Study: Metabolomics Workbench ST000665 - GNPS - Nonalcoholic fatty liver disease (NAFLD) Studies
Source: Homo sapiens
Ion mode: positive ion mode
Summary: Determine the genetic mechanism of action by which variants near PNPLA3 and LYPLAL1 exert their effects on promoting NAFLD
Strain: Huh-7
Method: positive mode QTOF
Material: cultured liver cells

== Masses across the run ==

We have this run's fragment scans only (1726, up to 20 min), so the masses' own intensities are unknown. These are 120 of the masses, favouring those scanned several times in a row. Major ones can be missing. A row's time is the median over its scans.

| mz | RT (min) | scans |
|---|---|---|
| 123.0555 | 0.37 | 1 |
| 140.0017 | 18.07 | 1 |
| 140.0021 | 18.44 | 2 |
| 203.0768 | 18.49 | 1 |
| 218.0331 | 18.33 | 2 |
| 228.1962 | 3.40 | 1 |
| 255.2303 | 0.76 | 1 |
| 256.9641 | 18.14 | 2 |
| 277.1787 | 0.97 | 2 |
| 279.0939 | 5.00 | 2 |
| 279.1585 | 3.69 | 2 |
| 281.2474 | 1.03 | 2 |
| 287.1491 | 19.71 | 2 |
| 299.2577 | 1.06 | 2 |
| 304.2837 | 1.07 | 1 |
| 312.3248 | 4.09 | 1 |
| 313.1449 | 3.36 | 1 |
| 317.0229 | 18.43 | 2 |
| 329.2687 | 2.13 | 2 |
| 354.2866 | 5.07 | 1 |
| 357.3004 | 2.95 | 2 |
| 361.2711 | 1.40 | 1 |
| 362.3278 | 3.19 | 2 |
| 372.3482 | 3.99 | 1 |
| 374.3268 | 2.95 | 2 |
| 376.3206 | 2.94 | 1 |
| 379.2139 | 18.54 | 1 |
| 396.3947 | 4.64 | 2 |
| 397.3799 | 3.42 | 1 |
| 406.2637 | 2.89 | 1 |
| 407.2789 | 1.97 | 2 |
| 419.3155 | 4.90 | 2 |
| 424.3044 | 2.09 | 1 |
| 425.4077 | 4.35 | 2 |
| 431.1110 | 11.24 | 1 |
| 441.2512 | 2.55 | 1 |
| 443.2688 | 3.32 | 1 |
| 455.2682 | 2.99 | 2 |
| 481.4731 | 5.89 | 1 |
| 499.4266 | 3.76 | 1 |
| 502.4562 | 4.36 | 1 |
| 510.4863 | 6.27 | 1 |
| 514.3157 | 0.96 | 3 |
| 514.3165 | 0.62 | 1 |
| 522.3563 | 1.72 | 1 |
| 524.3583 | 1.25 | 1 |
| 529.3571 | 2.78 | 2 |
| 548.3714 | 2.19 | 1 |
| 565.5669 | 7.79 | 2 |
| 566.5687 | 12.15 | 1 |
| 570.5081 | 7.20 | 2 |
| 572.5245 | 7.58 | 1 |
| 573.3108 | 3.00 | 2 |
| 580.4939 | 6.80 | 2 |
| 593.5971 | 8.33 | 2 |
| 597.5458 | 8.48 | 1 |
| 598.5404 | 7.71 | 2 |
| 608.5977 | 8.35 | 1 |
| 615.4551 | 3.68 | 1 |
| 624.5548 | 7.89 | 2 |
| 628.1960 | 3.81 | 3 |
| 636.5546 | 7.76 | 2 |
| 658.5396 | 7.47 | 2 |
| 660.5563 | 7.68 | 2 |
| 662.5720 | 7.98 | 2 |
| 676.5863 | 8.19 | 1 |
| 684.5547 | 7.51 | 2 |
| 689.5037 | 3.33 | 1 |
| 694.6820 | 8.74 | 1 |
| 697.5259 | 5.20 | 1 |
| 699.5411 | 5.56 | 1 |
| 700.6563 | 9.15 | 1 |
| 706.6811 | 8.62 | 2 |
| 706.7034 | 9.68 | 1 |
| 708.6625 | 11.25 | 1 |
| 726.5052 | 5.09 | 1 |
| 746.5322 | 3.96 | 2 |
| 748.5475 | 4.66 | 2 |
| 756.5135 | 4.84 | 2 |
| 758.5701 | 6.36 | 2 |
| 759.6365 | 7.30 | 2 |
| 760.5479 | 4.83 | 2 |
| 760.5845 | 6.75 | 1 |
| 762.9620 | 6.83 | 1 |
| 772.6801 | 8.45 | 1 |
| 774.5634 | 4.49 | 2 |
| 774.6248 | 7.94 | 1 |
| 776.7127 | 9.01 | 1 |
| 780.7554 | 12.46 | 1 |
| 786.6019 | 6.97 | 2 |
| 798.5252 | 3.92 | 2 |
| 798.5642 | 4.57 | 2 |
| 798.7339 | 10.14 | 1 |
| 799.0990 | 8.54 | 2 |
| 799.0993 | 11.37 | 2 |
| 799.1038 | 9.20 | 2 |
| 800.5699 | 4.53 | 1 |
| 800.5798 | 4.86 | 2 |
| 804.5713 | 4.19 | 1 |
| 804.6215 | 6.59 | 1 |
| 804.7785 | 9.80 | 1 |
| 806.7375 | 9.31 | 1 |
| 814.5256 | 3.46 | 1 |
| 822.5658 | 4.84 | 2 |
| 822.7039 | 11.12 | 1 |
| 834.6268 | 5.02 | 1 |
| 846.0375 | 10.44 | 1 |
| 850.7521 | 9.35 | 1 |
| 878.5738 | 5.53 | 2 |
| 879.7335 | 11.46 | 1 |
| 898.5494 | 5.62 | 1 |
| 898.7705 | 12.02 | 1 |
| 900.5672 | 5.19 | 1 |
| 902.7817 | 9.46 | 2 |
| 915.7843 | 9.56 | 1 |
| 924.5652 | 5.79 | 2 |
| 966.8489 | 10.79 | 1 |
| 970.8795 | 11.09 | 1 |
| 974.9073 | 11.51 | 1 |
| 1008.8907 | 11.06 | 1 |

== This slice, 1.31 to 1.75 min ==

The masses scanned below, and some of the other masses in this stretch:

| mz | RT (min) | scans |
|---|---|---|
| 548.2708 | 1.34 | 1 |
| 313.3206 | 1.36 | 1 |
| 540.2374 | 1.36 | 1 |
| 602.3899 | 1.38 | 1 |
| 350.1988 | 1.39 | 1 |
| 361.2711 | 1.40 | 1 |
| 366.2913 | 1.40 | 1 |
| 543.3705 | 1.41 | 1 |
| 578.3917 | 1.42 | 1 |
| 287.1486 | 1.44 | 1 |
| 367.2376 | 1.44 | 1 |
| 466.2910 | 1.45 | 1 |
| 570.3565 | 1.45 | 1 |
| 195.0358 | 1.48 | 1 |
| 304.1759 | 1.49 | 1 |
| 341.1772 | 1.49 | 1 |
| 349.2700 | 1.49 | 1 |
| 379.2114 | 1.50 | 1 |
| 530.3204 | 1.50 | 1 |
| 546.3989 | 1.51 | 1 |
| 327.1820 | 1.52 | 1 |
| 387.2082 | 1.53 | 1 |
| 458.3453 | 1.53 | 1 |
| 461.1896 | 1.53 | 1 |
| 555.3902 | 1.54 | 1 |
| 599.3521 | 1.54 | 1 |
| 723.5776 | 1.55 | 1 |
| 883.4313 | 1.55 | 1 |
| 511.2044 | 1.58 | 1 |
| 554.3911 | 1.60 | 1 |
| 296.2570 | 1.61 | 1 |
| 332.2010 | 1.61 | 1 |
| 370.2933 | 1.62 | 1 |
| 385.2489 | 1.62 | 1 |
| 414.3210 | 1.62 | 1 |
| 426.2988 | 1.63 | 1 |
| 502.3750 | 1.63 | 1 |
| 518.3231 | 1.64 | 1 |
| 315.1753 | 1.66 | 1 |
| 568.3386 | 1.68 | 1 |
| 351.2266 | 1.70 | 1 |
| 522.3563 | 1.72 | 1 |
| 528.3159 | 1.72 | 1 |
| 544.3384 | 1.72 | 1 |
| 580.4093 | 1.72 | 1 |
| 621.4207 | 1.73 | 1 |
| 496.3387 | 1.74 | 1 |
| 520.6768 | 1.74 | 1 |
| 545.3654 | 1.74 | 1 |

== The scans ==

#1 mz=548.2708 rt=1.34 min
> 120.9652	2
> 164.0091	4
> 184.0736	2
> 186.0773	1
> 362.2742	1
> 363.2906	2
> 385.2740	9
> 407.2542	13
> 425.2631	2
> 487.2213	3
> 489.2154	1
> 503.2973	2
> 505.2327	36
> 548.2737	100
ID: A weak lead: LPE 22:6, C27H44NO7P, [M+Na]+. (p = 0.66).
Peak formulas, by exact mass:
- 164.0091: C2H8NNaO4P+
- 363.2906: C23H39O3+
- 487.2213: C25H37NaO6P+
- 505.2327: C25H39NaO7P+
- 548.2737: C27H44NNaO7P+ (precursor)

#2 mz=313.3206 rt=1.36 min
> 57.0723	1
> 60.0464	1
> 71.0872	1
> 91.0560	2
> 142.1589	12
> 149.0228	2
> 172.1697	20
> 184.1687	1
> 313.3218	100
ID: C19H41N2O+; most likely C19H40N2O as [M+H]+. No structure assigned. (p = 0.98).
Peak formulas, by exact mass:
- 142.1589: C9H20N+
- 172.1697: C10H22NO+
- 313.3218: C19H41N2O+ (precursor)
Possible structures for C19H40N2O [M+H]+ (probability):
- CCCCCCCCNCCC(=O)NCCCCCCCC (in silico) 16%
- none of these 84%

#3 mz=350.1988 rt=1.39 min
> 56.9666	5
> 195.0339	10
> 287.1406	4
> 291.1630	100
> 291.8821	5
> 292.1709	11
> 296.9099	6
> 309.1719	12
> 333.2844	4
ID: Ranked ion formulas (unconfirmed): C16H32NO5S+ 0.17.

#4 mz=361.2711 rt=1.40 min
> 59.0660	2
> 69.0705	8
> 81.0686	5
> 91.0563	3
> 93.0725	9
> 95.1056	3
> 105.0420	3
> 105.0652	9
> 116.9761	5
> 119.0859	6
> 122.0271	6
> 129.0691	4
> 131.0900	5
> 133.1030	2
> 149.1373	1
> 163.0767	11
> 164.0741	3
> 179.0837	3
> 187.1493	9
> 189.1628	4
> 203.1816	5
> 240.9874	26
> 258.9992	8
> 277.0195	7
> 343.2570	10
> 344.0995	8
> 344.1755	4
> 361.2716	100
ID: Ion formula probably C23H37O3+. This spectrum alone may not be enough to confirm it.

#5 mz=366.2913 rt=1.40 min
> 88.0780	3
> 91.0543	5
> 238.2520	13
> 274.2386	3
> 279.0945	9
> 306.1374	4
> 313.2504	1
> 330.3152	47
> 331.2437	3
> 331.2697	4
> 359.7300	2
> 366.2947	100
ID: Precursor loses HCl to 330.3152. By mass alone: 91.0543 C7H7+.

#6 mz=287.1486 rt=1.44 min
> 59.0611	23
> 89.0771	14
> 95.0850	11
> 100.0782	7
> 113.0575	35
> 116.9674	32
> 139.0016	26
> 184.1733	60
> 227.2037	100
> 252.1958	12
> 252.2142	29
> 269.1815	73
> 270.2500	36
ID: Ion formula C14H23O6+; adduct and structure open. This ion alone may not settle the call.

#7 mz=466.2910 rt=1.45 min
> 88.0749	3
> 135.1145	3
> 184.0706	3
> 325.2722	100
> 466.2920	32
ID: [M+H]+ of LPE 17:1, C22H44NO7P (rule-based lipid annotation).
Peak formulas, by exact mass:
- 325.2722: C20H37O3+
- 466.2920: C22H45NO7P+ (precursor)

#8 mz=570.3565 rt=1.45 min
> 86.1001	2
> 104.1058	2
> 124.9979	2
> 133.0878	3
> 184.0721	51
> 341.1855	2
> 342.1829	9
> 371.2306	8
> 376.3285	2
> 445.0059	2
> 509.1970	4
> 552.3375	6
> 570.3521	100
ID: Fragments are those of a lysophosphatidylcholine. Mass fits LPC 22:5, C30H52NO7P, as [M+H]+.
Peak formulas, by exact mass:
- 342.1829: C17H29NO4P+
- 570.3521: C30H53NO7P+ (precursor)

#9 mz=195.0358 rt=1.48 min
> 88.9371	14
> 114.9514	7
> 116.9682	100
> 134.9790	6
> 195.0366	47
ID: Likely inorganic or metal-containing ion. (p = 0.80)

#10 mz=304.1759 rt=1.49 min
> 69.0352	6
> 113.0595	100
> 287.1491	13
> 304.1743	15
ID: [M+NH4]+ of C14H22O6; a weak lead is C=C(C)C(=O)OCCOCCOCCOC(=O)C(=C)C or something close to it. (p = 0.52).
Peak formulas, by exact mass:
- 113.0595: C6H9O2+
- 287.1491: C14H23O6+
- 304.1743: C14H26NO6+ (precursor)
Possible structures for C14H22O6 [M+NH4]+ (probability):
- C=C(C)C(=O)OCCOCCOCCOC(=O)C(=C)C 47%
- none of these 53%

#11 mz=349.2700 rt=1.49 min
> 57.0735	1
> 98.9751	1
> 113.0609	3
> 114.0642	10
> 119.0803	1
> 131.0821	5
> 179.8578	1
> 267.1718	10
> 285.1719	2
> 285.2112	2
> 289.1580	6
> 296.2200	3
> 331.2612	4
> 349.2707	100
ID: Precursor loses H2O to 331.2612. By mass alone: 113.0609 C6H9O2+.

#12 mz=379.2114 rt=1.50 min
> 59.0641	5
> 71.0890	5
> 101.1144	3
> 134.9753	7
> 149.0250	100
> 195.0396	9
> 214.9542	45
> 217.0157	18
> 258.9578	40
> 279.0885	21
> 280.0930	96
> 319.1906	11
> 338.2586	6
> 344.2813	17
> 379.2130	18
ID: Ion formula probably C21H31O6+. This ion alone may not settle the call. Much of the strong signal is not assigned to this ion.

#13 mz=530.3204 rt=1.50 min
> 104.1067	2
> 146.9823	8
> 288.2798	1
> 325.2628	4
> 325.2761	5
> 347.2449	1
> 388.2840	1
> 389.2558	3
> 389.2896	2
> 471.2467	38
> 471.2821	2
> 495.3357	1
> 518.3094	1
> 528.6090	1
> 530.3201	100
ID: A weak lead: LPC 17:1, C25H50NO7P, [M+Na]+. (p = 0.59).
Peak formulas, by exact mass:
- 104.1067: C5H14NO+
- 146.9823: C2H5NaO4P+
- 325.2761: C20H37O3+
- 471.2467: C22H41NaO7P+
- 530.3201: C25H50NNaO7P+ (precursor)

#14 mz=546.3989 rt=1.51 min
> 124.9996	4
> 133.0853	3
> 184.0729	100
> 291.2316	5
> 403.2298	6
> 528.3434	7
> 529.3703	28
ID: Unknown.

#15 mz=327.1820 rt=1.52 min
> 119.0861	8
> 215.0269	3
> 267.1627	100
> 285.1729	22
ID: Likely metal adduct ion. (p = 0.59)

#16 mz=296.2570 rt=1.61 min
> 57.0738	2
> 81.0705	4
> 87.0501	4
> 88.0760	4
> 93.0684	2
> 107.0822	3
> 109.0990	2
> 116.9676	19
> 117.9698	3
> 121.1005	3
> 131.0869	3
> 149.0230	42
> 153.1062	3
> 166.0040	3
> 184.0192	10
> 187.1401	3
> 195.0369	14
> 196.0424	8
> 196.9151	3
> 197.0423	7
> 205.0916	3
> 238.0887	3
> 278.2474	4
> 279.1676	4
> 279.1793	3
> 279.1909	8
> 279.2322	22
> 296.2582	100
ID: Ion formula probably C18H34NO2+. A better scan would help confirm this.

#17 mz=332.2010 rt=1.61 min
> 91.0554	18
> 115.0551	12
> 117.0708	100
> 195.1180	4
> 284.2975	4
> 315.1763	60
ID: Ion formula probably C23H26NO+. (p = 0.88).
Peak formulas, by exact mass:
- 91.0554: C7H7+
- 115.0551: C9H7+
- 117.0708: C9H9+
- 195.1180: C15H15+
- 315.1763: C23H23O+

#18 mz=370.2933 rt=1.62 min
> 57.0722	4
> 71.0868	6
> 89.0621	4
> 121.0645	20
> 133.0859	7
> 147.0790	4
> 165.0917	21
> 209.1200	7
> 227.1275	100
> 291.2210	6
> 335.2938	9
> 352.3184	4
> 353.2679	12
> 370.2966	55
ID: C21H40NO4+; most likely C21H36O4 as [M+NH4]+. No structure assigned. (p = 0.98).
Peak formulas, by exact mass:
- 71.0868: C5H11+
- 121.0645: C8H9O+
- 165.0917: C10H13O2+
- 227.1275: C12H19O4+
- 353.2679: C21H37O4+
- 370.2966: C21H40NO4+ (precursor)
Possible structures for C21H36O4 [M+NH4]+ (probability):
- CCCCCCC(C)(C)c1ccc(OCCOCCOCCO)cc1 43%
- 2-[2-[2-(4-nonylphenoxy)ethoxy]ethoxy]ethanol, CCCCCCCCCc1ccc(OCCOCCOCCO)cc1 3%
- none of these 54%

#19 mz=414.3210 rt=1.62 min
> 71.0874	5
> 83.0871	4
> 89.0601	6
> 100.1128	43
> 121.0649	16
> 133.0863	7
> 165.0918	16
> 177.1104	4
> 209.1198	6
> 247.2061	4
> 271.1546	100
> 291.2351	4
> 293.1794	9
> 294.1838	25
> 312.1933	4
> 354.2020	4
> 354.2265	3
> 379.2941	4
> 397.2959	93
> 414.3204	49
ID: Ion formula C23H44NO5+; adduct and structure open. (p = 0.98).
Peak formulas, by exact mass:
- 121.0649: C8H9O+
- 165.0918: C10H13O2+
- 271.1546: C14H23O5+
- 397.2959: C23H41O5+
- 414.3204: C23H44NO5+ (precursor)

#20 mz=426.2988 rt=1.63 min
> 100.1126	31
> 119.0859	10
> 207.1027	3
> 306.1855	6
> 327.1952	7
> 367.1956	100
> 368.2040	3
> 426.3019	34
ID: By mass alone: 119.0859 C9H11+, 100.1126 C6H14N+.

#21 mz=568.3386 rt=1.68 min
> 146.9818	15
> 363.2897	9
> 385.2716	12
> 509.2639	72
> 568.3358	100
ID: Lipid LPC 20:3 (C28H52NO7P, [M+Na]+); chains and positions are not fixed. (p = 0.93).
Peak formulas, by exact mass:
- 146.9818: C2H5NaO4P+
- 509.2639: C25H43NaO7P+
- 568.3358: C28H52NNaO7P+ (precursor)

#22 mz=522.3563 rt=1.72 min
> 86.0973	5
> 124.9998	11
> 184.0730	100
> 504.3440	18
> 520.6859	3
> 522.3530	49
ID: Ion formula C26H53NO7P+; adduct and structure open. (p = 1.00).
Peak formulas, by exact mass:
- 86.0973: C5H12N+
- 124.9998: C2H6O4P+
- 184.0730: C5H15NO4P+
- 504.3440: C26H51NO6P+
- 522.3530: C26H53NO7P+ (precursor)

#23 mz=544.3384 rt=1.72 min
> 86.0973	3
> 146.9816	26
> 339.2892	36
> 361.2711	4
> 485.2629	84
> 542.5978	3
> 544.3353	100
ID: Ion formula C26H52NNaO7P+; adduct and structure open. (p = 1.00).
Peak formulas, by exact mass:
- 146.9816: C2H5NaO4P+
- 361.2711: C21H38NaO3+
- 485.2629: C23H43NaO7P+
- 544.3353: C26H52NNaO7P+ (precursor)

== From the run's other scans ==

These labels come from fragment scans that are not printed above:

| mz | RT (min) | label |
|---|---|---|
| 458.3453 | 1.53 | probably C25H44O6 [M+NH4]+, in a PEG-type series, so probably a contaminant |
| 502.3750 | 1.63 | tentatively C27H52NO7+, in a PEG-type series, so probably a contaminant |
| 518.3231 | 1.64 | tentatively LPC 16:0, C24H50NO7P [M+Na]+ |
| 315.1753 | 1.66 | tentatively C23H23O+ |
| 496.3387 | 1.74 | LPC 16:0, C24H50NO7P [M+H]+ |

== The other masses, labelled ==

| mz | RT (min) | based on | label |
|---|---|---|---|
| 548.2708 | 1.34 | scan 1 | tentatively LPE 22:6, C27H44NO7P [M+Na]+ |
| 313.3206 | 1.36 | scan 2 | probably C19H40N2O [M+H]+ |
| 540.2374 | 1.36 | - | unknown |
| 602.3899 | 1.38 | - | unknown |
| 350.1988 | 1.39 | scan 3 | unknown |
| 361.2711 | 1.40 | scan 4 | tentatively C23H37O3+ |
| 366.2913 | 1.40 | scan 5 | unknown |
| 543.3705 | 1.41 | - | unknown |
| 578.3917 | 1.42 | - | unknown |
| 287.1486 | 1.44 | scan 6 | probably C14H23O6+ |
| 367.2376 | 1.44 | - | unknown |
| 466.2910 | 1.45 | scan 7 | LPE 17:1, C22H44NO7P [M+H]+ |
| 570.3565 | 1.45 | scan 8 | LPC 22:5, C30H52NO7P [M+H]+ |
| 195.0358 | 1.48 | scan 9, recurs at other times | probably an inorganic or metal-containing ion (perhaps background, or a peak's tail) |
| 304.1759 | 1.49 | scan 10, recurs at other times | tentatively C=C(C)C(=O)OCCOCCOCCOC(=O)C(=C)C or an isomer, C14H22O6 [M+NH4]+, usually a lab contaminant (perhaps background, or a peak's tail) |
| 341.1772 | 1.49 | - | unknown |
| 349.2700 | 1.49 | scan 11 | unknown |
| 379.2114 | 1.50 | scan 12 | tentatively C21H31O6+ (the spectrum may be mixed) |
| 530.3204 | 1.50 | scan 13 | tentatively LPC 17:1, C25H50NO7P [M+Na]+ |
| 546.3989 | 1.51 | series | probably a PEG-type polymer or detergent, one of a series with steps of C2H4O |
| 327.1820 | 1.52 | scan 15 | probably a metal adduct ion |
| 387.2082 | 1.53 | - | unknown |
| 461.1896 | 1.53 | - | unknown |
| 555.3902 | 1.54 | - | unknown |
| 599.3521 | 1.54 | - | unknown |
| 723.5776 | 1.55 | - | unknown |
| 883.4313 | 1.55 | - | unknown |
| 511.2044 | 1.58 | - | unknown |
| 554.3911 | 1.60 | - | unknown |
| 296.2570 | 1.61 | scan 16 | tentatively C18H34NO2+ |
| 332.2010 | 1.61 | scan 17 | tentatively C23H26NO+ |
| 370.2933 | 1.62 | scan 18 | probably C21H36O4 [M+NH4]+, in a PEG-type series, so probably a contaminant |
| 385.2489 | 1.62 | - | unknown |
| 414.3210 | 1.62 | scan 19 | C23H44NO5+, in a PEG-type series, so probably a contaminant |
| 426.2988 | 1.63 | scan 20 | unknown |
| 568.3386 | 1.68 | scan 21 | LPC 20:3, C28H52NO7P [M+Na]+ |
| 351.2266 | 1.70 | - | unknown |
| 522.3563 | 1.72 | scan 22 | C26H53NO7P+ |
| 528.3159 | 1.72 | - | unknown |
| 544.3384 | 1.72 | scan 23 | C26H52NNaO7P+ |
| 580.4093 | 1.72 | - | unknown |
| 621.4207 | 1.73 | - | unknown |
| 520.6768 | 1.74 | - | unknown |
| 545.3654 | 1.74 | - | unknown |